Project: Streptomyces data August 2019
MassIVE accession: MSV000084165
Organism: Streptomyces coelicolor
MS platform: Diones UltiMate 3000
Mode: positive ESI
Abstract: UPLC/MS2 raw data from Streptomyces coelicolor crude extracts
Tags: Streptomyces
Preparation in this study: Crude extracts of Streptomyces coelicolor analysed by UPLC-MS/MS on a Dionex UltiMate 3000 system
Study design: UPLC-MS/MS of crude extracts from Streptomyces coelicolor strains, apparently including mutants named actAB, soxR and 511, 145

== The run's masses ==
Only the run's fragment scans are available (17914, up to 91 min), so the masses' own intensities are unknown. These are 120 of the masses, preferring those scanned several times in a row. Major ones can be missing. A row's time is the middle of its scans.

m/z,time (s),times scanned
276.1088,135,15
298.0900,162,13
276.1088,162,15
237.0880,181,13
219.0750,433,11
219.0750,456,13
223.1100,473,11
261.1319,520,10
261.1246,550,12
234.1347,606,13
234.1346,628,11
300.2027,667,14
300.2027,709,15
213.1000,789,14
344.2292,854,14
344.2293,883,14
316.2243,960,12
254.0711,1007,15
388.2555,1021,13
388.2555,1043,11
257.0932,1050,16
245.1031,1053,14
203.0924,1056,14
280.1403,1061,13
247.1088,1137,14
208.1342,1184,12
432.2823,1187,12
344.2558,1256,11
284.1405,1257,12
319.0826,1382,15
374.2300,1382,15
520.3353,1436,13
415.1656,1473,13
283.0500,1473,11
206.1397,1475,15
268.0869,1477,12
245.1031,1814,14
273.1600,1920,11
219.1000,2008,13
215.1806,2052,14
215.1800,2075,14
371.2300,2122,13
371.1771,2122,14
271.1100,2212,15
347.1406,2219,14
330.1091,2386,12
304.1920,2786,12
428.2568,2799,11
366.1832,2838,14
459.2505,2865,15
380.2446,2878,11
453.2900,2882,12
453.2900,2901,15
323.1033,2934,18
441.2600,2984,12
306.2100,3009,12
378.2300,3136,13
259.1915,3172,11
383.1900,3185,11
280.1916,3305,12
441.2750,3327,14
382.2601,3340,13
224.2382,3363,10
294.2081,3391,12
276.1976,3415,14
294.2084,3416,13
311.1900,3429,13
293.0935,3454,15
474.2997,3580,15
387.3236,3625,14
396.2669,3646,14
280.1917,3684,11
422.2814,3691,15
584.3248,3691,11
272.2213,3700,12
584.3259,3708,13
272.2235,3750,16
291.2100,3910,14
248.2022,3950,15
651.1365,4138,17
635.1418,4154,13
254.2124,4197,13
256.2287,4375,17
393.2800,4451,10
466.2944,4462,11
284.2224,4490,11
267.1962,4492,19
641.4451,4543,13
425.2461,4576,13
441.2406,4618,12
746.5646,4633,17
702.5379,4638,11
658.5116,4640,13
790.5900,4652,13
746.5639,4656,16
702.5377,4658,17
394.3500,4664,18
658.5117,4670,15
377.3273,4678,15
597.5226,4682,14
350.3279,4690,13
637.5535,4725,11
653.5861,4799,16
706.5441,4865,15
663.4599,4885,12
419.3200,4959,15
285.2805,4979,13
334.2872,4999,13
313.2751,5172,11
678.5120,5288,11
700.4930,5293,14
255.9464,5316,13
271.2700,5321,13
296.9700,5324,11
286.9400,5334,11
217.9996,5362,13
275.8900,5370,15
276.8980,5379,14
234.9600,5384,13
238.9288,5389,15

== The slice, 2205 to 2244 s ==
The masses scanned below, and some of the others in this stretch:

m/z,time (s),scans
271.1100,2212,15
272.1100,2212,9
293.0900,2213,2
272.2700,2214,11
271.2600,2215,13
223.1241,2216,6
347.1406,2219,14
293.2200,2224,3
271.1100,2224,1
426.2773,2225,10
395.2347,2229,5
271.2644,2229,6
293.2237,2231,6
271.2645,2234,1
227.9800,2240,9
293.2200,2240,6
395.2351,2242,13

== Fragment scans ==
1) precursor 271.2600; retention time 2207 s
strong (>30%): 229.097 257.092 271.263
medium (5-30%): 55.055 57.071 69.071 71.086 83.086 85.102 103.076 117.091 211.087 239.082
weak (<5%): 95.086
Fragments with one fitting formula: 71.086 C5H11+, 69.071 C5H9+.

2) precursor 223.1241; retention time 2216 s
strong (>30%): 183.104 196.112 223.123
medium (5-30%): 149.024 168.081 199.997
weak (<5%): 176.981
Ion formula C15H15N2+; adduct and structure open. This scan alone may not settle the call.

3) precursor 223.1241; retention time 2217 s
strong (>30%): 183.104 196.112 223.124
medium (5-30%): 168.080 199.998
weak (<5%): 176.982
Ion formula C15H15N2+; adduct and structure open. This scan alone may not settle the call.

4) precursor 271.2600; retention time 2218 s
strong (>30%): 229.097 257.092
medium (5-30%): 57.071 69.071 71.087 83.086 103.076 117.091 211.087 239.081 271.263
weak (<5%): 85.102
Fragments with one fitting formula: 69.071 C5H9+.

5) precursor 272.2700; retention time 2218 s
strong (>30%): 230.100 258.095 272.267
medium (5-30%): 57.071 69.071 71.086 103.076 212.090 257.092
Fragments with one fitting formula: 71.086 C5H11+, 69.071 C5H9+.

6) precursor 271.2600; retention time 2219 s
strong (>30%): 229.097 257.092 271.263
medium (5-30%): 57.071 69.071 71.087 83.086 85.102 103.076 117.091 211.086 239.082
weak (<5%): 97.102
No confident match or formula.

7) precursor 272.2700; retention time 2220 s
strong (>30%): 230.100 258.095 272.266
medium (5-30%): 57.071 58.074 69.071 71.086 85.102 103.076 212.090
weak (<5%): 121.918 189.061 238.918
Fragments with one fitting formula: 85.102 C6H13+, 71.086 C5H11+, 69.071 C5H9+.

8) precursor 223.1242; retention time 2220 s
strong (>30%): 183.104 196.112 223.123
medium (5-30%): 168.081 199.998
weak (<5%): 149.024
Ion C15H15N2+, likely [M+H]+ of C15H14N2; structure open. This scan alone may not settle the call.
Annotated peaks: 223.123 C15H15N2+ precursor; 196.112 C14H14N+ loss of HCN; 168.081 C12H10N+ loss of C3H5N
Candidates for C15H14N2 [M+H]+, with the chance of each: N#CCc1c2n(c3ccccc13)CCC1CC21: 10%; not listed: 90%

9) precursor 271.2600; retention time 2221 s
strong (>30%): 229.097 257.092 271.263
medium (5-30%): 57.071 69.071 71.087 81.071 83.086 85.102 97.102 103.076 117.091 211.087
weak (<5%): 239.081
Fragments with one fitting formula: 69.071 C5H9+.

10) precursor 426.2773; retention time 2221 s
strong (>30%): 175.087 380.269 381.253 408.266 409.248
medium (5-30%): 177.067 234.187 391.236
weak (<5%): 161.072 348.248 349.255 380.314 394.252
Ion formula C25H36N3O3+; adduct and structure open.

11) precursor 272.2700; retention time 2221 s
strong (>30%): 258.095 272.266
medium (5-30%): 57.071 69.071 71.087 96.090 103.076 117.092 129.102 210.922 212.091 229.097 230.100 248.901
Fragments with one fitting formula: 69.071 C5H9+.

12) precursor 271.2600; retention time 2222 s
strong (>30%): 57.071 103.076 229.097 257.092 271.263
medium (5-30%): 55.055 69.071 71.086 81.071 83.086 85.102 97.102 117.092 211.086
Fragments with one fitting formula: 71.086 C5H11+, 69.071 C5H9+.

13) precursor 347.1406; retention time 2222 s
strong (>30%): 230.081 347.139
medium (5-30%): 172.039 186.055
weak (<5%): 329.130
Ion C21H19N2O3+, likely [M+H]+ of C21H18N2O3; structure open.

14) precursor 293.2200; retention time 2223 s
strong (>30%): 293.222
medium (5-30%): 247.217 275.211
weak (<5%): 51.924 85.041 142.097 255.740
Ion formula probably C15H30N2NaO2+.

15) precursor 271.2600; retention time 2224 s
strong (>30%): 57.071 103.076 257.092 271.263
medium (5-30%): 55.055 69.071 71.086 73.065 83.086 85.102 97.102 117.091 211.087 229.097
Fragments with one fitting formula: 71.086 C5H11+.

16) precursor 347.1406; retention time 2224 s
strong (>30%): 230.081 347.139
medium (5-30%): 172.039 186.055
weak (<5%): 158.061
Ion C21H19N2O3+, likely [M+H]+ of C21H18N2O3; structure open.

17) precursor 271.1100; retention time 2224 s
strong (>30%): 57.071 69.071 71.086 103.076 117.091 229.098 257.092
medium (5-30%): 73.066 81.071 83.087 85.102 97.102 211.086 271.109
Fragments with one fitting formula: 117.091 C6H13O2+, 103.076 C5H11O2+, 97.102 C7H13+, 85.102 C6H13+, 83.087 C6H11+, 81.071 C6H9+, 73.066 C4H9O+, 71.086 C5H11+.

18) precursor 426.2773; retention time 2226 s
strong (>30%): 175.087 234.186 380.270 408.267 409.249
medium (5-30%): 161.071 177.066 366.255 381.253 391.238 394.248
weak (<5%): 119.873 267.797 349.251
Ion formula C25H36N3O3+; adduct and structure open.

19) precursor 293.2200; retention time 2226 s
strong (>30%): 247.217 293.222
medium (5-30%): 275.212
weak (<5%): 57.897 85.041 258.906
Ion formula probably C15H30N2NaO2+.
Annotated peaks: 293.222 C15H30N2NaO2+ precursor; 247.217 C14H28N2Na+ loss of CH2O2; 85.041 C3H5N2O+

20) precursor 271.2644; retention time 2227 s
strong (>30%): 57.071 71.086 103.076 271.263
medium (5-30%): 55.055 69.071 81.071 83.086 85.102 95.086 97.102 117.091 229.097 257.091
Fragments with one fitting formula: 117.091 C6H13O2+, 103.076 C5H11O2+, 97.102 C7H13+, 85.102 C6H13+, 83.086 C6H11+, 71.086 C5H11+, 69.071 C5H9+.

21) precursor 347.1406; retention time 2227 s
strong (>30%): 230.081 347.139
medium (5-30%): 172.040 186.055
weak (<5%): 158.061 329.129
Ion C21H19N2O3+, likely [M+H]+ of C21H18N2O3; structure open.

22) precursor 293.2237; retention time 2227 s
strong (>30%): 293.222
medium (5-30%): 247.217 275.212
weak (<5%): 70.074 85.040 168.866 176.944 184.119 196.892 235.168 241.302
Ion formula C17H29N2O2+; adduct and structure open. This scan alone may not settle the call.

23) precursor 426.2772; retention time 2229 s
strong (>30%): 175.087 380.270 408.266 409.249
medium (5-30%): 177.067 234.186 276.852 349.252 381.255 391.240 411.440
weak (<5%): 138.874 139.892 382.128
Ion formula C25H36N3O3+; adduct and structure open.
Annotated peaks: 408.266 C25H34N3O2+ loss of H2O; 391.240 C25H31N2O2+ loss of H2O + NH3; 381.255 C24H33N2O2+ loss of CH3NO; 234.186 C15H24NO+; 177.067 C9H9N2O2+; 175.087 C10H11N2O+

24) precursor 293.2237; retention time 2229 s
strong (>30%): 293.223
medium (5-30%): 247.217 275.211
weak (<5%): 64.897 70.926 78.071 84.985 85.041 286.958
Ion C17H29N2O2+, likely [M+H]+ of C17H28N2O2; structure open. This scan alone may not settle the call.
Annotated peaks: 293.223 C17H29N2O2+ precursor; 247.217 C16H27N2+ loss of CH2O2; 85.041 C3H5N2O+

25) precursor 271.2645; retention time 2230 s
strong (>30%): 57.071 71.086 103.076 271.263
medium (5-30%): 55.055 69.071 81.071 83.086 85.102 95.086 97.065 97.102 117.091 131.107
Fragments with one fitting formula: 117.091 C6H13O2+, 103.076 C5H11O2+, 97.102 C7H13+, 85.102 C6H13+, 83.086 C6H11+, 71.086 C5H11+.

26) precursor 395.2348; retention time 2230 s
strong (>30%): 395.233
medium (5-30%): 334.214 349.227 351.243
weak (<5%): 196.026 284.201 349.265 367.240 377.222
Ion formula C24H31N2O3+; adduct and structure open. This scan alone may not settle the call.

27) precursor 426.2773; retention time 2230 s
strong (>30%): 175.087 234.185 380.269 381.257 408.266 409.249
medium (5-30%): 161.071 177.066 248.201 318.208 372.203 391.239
Ion formula C25H36N3O3+; adduct and structure open.

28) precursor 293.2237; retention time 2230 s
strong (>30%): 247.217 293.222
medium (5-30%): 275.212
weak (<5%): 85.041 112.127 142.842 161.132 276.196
Ion formula C17H29N2O2+; adduct and structure open. This scan alone may not settle the call.

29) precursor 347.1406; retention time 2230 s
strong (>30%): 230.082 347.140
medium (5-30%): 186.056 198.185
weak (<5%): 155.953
Ion C21H19N2O3+, likely [M+H]+ of C21H18N2O3; structure open. This scan alone may not settle the call.
Annotated peaks: 347.140 C21H19N2O3+ precursor; 230.082 C13H12NO3+; 186.056 C11H8NO2+

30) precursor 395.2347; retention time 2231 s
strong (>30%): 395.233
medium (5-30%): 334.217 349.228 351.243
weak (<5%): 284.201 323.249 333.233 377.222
Ion formula C24H31N2O3+; adduct and structure open. This scan alone may not settle the call.

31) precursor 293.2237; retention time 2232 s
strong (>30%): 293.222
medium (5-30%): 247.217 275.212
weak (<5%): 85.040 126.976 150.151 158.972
Ion formula C17H29N2O2+; adduct and structure open. This scan alone may not settle the call.

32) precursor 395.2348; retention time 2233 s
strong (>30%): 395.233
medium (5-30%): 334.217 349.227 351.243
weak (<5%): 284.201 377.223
Ion formula C24H31N2O3+; adduct and structure open. This scan alone may not settle the call.

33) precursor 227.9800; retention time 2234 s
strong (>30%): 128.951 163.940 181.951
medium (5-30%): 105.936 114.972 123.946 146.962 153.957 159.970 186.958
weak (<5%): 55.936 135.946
Reads as inorganic or metal-containing ion.

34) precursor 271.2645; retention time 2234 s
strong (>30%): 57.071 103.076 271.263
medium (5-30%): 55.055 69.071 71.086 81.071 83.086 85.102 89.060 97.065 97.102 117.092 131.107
Fragments with one fitting formula: 117.092 C6H13O2+, 103.076 C5H11O2+, 97.102 C7H13+, 89.060 C4H9O2+, 85.102 C6H13+, 83.086 C6H11+, 71.086 C5H11+.

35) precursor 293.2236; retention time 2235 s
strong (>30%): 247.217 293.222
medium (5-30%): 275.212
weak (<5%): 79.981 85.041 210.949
Ion formula C17H29N2O2+; adduct and structure open. This scan alone may not settle the call.

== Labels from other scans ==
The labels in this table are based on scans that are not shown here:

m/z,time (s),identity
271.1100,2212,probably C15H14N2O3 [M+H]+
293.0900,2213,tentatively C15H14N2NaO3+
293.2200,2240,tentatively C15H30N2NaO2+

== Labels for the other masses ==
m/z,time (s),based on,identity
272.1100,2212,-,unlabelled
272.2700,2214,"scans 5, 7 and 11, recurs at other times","unlabelled (perhaps background, or a peak's tail)"
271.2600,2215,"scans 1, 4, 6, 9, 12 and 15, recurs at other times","unlabelled (perhaps background, or a peak's tail)"
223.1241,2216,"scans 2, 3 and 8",probably C15H14N2 [M+H]+
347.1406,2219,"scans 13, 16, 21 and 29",probably C21H18N2O3 [M+H]+
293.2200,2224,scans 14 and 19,tentatively C15H30N2NaO2+
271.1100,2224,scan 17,unlabelled
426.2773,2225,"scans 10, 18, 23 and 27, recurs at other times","probably C25H36N3O3+ (perhaps background, or a peak's tail)"
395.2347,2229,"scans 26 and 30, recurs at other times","probably C24H31N2O3+ (perhaps background, or a peak's tail)"
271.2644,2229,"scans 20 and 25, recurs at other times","unlabelled (perhaps background, or a peak's tail)"
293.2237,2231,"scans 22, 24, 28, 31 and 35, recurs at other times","probably C17H28N2O2 [M+H]+ (perhaps background, or a peak's tail)"
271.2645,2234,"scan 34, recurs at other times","unlabelled (perhaps background, or a peak's tail)"
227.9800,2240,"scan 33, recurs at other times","probably an inorganic or metal-containing ion (perhaps background, or a peak's tail)"
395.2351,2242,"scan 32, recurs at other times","probably C24H31N2O3+ (perhaps background, or a peak's tail)"